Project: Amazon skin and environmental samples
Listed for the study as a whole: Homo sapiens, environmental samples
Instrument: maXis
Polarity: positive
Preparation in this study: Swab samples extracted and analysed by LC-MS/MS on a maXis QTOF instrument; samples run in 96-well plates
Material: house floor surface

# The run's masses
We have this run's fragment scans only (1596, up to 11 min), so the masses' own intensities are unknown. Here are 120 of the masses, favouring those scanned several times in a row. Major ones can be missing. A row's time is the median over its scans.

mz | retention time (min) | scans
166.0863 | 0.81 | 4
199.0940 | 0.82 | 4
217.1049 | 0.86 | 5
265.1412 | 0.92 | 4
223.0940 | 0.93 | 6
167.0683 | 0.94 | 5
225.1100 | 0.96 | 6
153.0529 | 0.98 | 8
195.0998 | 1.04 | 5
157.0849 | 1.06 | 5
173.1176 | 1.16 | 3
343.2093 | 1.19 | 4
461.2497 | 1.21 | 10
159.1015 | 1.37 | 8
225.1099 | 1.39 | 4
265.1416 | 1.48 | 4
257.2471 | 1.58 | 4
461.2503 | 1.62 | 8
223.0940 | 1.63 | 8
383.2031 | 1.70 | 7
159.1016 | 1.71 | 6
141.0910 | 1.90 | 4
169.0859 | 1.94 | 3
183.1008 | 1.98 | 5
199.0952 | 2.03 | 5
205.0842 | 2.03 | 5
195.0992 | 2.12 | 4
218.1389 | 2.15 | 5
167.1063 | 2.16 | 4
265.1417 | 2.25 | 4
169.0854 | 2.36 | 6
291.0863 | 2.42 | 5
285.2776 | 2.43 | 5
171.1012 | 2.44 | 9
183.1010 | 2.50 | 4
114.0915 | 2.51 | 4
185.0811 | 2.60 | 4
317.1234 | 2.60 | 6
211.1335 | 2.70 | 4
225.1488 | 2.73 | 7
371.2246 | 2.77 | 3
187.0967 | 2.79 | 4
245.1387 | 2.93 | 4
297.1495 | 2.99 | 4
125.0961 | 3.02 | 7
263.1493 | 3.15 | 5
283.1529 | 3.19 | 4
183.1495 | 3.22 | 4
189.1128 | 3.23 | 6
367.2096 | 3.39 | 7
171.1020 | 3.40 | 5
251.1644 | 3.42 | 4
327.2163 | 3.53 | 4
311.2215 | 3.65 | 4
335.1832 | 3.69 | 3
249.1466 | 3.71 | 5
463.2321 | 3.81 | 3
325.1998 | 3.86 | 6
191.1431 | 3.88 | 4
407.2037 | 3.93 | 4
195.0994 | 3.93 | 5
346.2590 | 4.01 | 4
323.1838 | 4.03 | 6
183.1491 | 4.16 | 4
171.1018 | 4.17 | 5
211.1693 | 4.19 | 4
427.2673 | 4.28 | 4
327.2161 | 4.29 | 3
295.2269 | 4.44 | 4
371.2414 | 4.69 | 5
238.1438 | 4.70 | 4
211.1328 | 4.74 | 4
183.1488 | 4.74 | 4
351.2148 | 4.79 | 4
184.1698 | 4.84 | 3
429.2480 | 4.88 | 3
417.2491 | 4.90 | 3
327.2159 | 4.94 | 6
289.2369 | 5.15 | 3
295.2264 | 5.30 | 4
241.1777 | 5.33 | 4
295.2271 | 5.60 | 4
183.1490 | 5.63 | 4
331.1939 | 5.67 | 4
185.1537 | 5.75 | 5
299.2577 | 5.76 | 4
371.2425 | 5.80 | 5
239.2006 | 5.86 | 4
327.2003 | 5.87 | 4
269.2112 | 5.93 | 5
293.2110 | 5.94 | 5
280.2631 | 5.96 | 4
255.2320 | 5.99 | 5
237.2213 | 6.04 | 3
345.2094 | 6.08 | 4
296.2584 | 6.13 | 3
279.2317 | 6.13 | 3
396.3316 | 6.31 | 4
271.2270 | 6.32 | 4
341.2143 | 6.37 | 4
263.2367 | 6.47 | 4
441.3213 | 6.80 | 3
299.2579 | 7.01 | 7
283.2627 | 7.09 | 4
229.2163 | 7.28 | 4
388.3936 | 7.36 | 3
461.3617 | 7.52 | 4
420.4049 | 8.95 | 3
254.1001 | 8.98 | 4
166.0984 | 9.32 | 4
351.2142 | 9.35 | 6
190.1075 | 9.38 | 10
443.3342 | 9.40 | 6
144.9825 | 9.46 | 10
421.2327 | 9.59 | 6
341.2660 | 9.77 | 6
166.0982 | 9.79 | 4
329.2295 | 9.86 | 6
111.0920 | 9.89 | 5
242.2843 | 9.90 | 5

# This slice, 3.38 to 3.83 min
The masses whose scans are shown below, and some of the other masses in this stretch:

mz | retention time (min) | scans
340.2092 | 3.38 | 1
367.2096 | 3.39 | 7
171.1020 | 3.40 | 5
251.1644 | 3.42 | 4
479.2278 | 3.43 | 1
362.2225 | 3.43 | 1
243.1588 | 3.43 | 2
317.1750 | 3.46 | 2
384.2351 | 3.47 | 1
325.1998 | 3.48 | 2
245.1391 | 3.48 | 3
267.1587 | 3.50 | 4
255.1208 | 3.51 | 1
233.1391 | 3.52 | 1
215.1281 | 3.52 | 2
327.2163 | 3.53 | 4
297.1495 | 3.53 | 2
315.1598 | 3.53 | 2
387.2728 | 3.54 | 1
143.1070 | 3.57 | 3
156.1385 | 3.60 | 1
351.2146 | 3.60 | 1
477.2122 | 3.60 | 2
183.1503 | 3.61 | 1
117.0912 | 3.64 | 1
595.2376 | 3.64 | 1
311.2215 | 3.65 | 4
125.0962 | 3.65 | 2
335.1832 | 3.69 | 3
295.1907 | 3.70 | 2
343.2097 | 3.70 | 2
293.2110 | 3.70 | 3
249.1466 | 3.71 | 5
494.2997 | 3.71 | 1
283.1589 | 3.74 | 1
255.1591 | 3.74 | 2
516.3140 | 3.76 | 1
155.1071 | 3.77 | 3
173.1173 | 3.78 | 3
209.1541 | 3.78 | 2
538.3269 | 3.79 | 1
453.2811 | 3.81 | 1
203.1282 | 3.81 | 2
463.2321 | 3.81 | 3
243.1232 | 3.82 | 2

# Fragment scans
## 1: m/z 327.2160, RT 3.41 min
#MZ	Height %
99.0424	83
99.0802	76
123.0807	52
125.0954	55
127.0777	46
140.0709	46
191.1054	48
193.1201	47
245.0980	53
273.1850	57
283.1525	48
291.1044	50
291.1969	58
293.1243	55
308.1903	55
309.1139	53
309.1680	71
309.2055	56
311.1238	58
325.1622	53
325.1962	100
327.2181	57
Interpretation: Tentative composition C18H31O5+. Much of the strong signal is not assigned to this ion.

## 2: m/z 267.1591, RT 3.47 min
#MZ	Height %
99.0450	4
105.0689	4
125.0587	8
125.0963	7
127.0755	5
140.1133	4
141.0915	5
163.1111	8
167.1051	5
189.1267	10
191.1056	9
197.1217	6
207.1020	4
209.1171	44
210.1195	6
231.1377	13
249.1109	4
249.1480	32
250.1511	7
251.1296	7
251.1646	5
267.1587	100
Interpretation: The ion is C15H23O4+.
Fragment ions:
- m/z 267.1587 precursor
- m/z 249.1480 C15H21O3+
- m/z 231.1377 C15H19O2+
- m/z 209.1171 C12H17O3+
- m/z 207.1020 C12H15O3+
- m/z 191.1056 C12H15O2+
- m/z 189.1267 C13H17O+
- m/z 163.1111 C11H15O+
- m/z 141.0915 C8H13O2+
- m/z 127.0755 C7H11O2+
- m/z 125.0963 C8H13O+
- m/z 125.0587 C7H9O2+
- m/z 105.0689 C8H9+
- m/z 99.0450 C5H7O2+

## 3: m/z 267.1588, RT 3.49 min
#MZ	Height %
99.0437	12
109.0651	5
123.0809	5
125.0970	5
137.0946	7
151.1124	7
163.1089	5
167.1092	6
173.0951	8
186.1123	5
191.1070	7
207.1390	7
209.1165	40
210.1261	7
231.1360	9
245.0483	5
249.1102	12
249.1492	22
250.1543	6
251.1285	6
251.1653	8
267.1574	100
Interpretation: The ion is C15H23O4+.
Fragment ions:
- m/z 267.1574 precursor
- m/z 251.1285 C14H19O4+
- m/z 249.1492 C15H21O3+
- m/z 210.1261 C12H18O3+•
- m/z 209.1165 C12H17O3+
- m/z 207.1390 C13H19O2+
- m/z 191.1070 C12H15O2+
- m/z 173.0951 C12H13O+
- m/z 151.1124 C10H15O+
- m/z 125.0970 C8H13O+
- m/z 123.0809 C8H11O+
- m/z 109.0651 C7H9O+
- m/z 99.0437 C5H7O2+

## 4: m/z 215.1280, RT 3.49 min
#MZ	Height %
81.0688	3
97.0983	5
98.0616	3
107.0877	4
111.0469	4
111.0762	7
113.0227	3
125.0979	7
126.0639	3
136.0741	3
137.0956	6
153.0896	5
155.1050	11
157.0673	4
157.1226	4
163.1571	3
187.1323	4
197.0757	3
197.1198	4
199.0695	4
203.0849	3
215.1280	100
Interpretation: Tentative composition C11H19O4+.

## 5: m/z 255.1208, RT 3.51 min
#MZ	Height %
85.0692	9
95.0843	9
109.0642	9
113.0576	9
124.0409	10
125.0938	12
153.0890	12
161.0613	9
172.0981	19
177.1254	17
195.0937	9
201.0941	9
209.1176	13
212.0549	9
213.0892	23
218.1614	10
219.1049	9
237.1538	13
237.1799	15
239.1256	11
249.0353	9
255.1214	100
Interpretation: Tentative composition C11H20NaO5+. Another ion of the same compound would help confirm this.

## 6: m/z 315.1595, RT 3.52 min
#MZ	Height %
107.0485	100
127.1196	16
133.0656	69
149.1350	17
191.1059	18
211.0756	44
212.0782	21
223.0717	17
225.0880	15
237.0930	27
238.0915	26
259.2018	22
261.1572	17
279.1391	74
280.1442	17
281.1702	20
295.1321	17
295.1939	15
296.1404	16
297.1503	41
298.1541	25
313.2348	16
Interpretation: Ion C19H23O4+, likely [M+H]+ of C19H22O4; structure open.

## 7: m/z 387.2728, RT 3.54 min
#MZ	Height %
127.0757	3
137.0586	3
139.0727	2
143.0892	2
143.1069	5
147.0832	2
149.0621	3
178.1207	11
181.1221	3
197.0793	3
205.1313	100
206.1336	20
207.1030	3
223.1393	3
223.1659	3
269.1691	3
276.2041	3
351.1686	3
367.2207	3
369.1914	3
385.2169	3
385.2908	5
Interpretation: The ion is C20H36N4NaO2+.
Fragment ions:
- m/z 205.1313 C10H18N2NaO+
- m/z 178.1207 C9H17NNaO+
- m/z 143.1069 C8H15O2+

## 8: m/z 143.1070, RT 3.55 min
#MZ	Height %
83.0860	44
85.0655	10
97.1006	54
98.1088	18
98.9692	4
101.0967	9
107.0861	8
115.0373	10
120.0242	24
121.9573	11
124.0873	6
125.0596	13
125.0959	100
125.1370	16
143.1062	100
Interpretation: The ion is C8H15O2+.
Fragment ions:
- m/z 143.1062 precursor
- m/z 125.0959 C8H13O+
- m/z 107.0861 C8H11+
- m/z 101.0967 C6H13O+
- m/z 97.1006 C7H13+
- m/z 85.0655 C5H9O+
- m/z 83.0860 C6H11+

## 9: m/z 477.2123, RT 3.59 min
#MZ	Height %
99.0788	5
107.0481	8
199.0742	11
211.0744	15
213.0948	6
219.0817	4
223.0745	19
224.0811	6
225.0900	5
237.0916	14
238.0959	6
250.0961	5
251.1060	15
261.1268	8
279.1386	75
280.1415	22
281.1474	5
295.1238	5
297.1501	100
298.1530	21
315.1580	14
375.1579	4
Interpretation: Ion C25H33O9+, likely [M+H]+ of C25H32O9; structure open.
Fragment ions:
- m/z 375.1579 C24H23O4+
- m/z 315.1580 C19H23O4+
- m/z 297.1501 C19H21O3+
- m/z 279.1386 C19H19O2+
- m/z 261.1268 C19H17O+
- m/z 251.1060 C17H15O2+
- m/z 237.0916 C16H13O2+
- m/z 225.0900 C15H13O2+
- m/z 223.0745 C15H11O2+
- m/z 219.0817 C16H11O+
- m/z 211.0744 C14H11O2+
- m/z 199.0742 C13H11O2+

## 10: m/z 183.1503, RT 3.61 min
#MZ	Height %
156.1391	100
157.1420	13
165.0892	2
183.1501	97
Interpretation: The ion is C10H19N2O+.
Fragment ions:
- m/z 183.1501 precursor
- m/z 156.1391 C9H18NO+

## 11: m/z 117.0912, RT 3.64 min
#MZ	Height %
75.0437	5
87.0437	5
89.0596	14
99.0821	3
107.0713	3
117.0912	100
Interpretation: Ion C6H13O2+, likely [M+H]+ of C6H12O2; structure open.
Fragment ions:
- m/z 117.0912 precursor
- m/z 89.0596 C4H9O2+
- m/z 87.0437 C4H7O2+
- m/z 75.0437 C3H7O2+
Chance of each structure for C6H12O2 [M+H]+:
- Butyl acetate, CCCCOC(C)=O, p=0.25
- 3-methyl-3-propyldioxetane, CCCC1(C)COO1, p=0.18
- 3-butyldioxetane, CCCCC1COO1, p=0.07
- other, p=0.50

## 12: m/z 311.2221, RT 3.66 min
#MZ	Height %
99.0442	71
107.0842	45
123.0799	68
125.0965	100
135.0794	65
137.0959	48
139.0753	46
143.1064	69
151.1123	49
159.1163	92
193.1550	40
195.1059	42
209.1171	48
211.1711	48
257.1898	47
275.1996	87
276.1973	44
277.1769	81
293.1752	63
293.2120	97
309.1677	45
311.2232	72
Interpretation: The ion is C18H31O4+.
Fragment ions:
- m/z 311.2232 precursor
- m/z 293.2120 C18H29O3+
- m/z 275.1996 C18H27O2+
- m/z 257.1898 C18H25O+
- m/z 209.1171 C12H17O3+
- m/z 159.1163 C12H15+
- m/z 151.1123 C10H15O+
- m/z 143.1064 C8H15O2+
- m/z 139.0753 C8H11O2+
- m/z 137.0959 C9H13O+
- m/z 125.0965 C8H13O+
- m/z 123.0799 C8H11O+
- m/z 99.0442 C5H7O2+

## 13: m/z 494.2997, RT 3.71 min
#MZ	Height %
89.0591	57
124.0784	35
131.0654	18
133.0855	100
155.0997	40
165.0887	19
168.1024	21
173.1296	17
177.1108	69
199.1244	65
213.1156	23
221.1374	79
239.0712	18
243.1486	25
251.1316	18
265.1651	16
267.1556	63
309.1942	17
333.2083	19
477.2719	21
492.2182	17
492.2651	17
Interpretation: Mass differences fit NH3 to 477.2719. Low-mass fragments fit 89.0591 C4H9O2+. Often a marker: 89.0591 (polyethylene glycol unit); isomers are possible. No confident formula. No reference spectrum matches.

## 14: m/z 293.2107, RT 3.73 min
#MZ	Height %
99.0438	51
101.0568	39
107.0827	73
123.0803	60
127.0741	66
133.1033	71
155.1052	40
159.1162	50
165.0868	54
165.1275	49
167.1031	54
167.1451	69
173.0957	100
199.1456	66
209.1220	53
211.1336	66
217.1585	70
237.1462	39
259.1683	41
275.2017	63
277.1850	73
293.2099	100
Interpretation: Tentative composition C18H29O3+.

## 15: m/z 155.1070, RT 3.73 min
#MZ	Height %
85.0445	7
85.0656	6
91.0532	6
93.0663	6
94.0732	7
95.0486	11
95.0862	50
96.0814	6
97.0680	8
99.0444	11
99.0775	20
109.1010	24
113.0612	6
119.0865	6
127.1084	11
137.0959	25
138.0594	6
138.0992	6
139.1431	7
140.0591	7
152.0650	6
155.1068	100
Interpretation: Ion C9H15O2+, likely [M+H]+ of C9H14O2; structure open. Likely class: Lactones. A better scan would help confirm this.
Fragment ions:
- m/z 155.1068 precursor
- m/z 137.0959 C9H13O+
- m/z 119.0865 C9H11+
- m/z 109.1010 C8H13+
- m/z 99.0444 C5H7O2+
- m/z 95.0862 C7H11+
- m/z 95.0486 C6H7O+
- m/z 85.0656 C5H9O+
Chance of each structure for C9H14O2 [M+H]+:
- Octahydrocoumarin, trans-(-)-, O=C1CCC2CCCCC2O1, p=0.30
- 5-pent-1-enyloxolan-2-one, CCCC=CC1CCC(=O)O1, p=0.16
- 5-(3-methylbut-1-enyl)oxolan-2-one, CC(C)C=CC1CCC(=O)O1, p=0.04
- 5-(2,2-dimethylcyclopropyl)oxolan-2-one, CC1(C)CC1C1CCC(=O)O1, p=0.03
- other, p=0.47

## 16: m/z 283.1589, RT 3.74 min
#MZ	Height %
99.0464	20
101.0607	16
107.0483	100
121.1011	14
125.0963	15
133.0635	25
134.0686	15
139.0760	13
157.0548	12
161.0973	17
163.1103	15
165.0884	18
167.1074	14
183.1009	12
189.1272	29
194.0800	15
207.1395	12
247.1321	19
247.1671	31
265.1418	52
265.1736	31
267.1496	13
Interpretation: Low-mass fragments fit 121.1011 C9H13+. No confident formula. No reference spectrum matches.

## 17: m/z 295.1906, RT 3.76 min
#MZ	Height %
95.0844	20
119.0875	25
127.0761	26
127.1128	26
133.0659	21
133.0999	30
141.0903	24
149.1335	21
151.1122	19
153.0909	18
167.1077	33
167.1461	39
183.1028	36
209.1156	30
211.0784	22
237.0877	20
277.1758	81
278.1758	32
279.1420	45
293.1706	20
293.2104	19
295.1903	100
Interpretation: The ion is C17H27O4+.

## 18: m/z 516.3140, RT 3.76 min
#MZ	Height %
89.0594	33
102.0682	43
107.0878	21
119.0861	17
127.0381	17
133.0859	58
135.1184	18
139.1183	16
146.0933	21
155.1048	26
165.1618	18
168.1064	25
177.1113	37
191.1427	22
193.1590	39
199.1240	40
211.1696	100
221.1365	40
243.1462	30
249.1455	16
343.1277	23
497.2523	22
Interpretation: Low-mass fragments fit 119.0861 C9H11+, 89.0594 C4H9O2+. Often a marker: 89.0594 (polyethylene glycol unit); isomers are possible. No confident formula. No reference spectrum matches.

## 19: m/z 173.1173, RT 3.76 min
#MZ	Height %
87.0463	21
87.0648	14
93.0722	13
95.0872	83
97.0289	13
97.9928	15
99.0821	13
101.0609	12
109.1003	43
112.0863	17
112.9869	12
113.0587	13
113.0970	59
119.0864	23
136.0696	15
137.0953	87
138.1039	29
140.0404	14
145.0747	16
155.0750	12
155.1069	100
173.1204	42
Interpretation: Ion C9H17O3+, likely [M+H]+ of C9H16O3; structure open. A better scan would help confirm this.
Fragment ions:
- m/z 155.1069 C9H15O2+
- m/z 137.0953 C9H13O+
- m/z 119.0864 C9H11+
- m/z 113.0970 C7H13O+
- m/z 113.0587 C6H9O2+
- m/z 109.1003 C8H13+

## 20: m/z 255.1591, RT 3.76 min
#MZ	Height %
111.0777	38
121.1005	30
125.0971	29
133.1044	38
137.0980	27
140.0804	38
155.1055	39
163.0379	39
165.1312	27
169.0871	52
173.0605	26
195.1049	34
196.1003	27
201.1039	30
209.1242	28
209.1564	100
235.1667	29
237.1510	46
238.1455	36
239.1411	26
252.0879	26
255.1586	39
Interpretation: Tentative composition C14H23O4+. Much of the strong signal is not assigned to this ion.

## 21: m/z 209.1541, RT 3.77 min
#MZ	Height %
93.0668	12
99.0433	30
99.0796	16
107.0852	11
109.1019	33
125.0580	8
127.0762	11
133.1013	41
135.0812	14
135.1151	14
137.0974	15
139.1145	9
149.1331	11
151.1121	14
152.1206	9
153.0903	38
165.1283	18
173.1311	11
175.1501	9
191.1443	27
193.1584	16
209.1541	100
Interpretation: The ion is C13H21O2+.
Fragment ions:
- m/z 209.1541 precursor
- m/z 191.1443 C13H19O+
- m/z 165.1283 C11H17O+
- m/z 153.0903 C9H13O2+
- m/z 151.1121 C10H15O+
- m/z 149.1331 C11H17+
- m/z 135.0812 C9H11O+
- m/z 133.1013 C10H13+
- m/z 127.0762 C7H11O2+
- m/z 109.1019 C8H13+
- m/z 107.0852 C8H11+
- m/z 99.0796 C6H11O+
- m/z 99.0433 C5H7O2+

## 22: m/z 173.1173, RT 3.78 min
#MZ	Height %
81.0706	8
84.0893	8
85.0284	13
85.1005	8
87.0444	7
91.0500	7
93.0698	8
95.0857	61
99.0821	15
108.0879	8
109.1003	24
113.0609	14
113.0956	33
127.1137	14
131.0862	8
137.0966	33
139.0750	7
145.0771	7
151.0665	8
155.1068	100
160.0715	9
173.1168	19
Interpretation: The ion is C9H17O3+.
Fragment ions:
- m/z 173.1168 precursor
- m/z 155.1068 C9H15O2+
- m/z 139.0750 C8H11O2+
- m/z 137.0966 C9H13O+
- m/z 113.0956 C7H13O+
- m/z 109.1003 C8H13+
- m/z 95.0857 C7H11+
- m/z 93.0698 C7H9+
- m/z 87.0444 C4H7O2+
- m/z 85.1005 C6H13+
- m/z 85.0284 C4H5O2+
- m/z 81.0706 C6H9+

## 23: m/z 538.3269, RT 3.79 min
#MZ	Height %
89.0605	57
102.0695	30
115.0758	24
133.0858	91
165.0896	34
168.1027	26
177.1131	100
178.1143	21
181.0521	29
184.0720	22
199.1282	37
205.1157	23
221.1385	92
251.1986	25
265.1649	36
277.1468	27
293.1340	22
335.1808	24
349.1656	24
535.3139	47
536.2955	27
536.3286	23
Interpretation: Low-mass fragments fit 115.0758 C6H11O2+, 89.0605 C4H9O2+. Often a marker: 89.0605 (polyethylene glycol unit); isomers are possible. No confident formula. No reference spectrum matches.

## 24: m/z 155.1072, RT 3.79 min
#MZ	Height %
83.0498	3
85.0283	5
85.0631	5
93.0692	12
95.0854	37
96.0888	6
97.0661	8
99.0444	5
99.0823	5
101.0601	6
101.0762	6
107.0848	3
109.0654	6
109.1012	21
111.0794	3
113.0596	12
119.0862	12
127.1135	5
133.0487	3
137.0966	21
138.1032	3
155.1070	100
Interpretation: The ion is C9H15O2+.
Fragment ions:
- m/z 155.1070 precursor
- m/z 137.0966 C9H13O+
- m/z 119.0862 C9H11+
- m/z 113.0596 C6H9O2+
- m/z 111.0794 C7H11O+
- m/z 109.1012 C8H13+
- m/z 109.0654 C7H9O+
- m/z 107.0848 C8H11+
- m/z 101.0601 C5H9O2+
- m/z 99.0444 C5H7O2+
- m/z 95.0854 C7H11+
- m/z 93.0692 C7H9+
- m/z 85.0283 C4H5O2+
- m/z 83.0498 C5H7O+

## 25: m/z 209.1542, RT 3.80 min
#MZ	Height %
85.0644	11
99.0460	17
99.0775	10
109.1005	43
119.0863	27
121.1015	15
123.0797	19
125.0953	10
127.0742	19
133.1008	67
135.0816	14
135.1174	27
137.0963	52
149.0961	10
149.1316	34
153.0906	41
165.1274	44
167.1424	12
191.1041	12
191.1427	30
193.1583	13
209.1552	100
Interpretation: The ion is C13H21O2+.
Fragment ions:
- m/z 209.1552 precursor
- m/z 191.1427 C13H19O+
- m/z 167.1424 C11H19O+
- m/z 165.1274 C11H17O+
- m/z 153.0906 C9H13O2+
- m/z 149.1316 C11H17+
- m/z 149.0961 C10H13O+
- m/z 137.0963 C9H13O+
- m/z 135.1174 C10H15+
- m/z 133.1008 C10H13+
- m/z 125.0953 C8H13O+
- m/z 123.0797 C8H11O+
- m/z 121.1015 C9H13+
- m/z 119.0863 C9H11+
- m/z 109.1005 C8H13+
- m/z 85.0644 C5H9O+

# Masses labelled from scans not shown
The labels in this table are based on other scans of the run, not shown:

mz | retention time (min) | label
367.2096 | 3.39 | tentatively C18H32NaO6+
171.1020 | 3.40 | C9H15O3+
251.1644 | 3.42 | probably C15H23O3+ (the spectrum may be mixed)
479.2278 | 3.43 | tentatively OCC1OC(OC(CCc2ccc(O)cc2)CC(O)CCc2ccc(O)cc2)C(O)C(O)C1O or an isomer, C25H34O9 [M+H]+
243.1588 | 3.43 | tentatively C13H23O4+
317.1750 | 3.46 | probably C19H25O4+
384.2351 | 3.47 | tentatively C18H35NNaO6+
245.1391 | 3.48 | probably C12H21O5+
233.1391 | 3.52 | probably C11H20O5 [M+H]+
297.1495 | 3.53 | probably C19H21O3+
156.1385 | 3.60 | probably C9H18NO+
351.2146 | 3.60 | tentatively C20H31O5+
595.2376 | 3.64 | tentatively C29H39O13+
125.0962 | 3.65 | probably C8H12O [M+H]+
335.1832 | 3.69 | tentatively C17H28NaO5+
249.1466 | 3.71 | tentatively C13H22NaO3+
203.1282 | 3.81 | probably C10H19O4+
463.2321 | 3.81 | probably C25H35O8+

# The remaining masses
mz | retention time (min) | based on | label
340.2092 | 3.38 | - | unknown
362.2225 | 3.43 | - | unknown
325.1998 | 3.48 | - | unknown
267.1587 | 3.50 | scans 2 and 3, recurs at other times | C15H23O4+ (perhaps background, or a peak's tail)
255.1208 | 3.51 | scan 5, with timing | probably [M+Na]+ of the molecule that gives 233.1391 (C11H20O5)
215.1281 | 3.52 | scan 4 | tentatively C11H19O4+
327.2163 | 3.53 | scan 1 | tentatively C18H31O5+ (the spectrum may be mixed)
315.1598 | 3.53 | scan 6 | probably C19H22O4 [M+H]+
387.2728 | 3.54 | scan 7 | C20H36N4NaO2+
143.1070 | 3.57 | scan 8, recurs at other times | C8H15O2+ (perhaps background, or a peak's tail)
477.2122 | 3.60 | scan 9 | probably C25H32O9 [M+H]+
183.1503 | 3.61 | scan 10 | C10H19N2O+
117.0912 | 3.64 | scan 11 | probably C6H12O2 [M+H]+
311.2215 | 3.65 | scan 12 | C18H31O4+
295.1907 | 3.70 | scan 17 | probably C17H27O4+
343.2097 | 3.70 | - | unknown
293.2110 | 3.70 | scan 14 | tentatively C18H29O3+
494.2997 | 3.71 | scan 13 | unknown
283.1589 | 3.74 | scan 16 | unknown
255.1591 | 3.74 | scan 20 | tentatively C14H23O4+ (the spectrum may be mixed)
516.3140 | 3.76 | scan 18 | unknown
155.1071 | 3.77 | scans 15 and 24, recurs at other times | probably C9H14O2 [M+H]+ (perhaps background, or a peak's tail)
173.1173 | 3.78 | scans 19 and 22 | probably C9H16O3 [M+H]+
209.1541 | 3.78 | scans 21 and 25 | C13H21O2+
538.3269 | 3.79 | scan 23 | unknown
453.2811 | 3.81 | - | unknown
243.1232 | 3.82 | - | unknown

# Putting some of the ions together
- At 3.52 min, 2 masses probably come from one molecule, C11H20O5: 233.1391 [M+H]+ and 255.1208 [M+Na]+.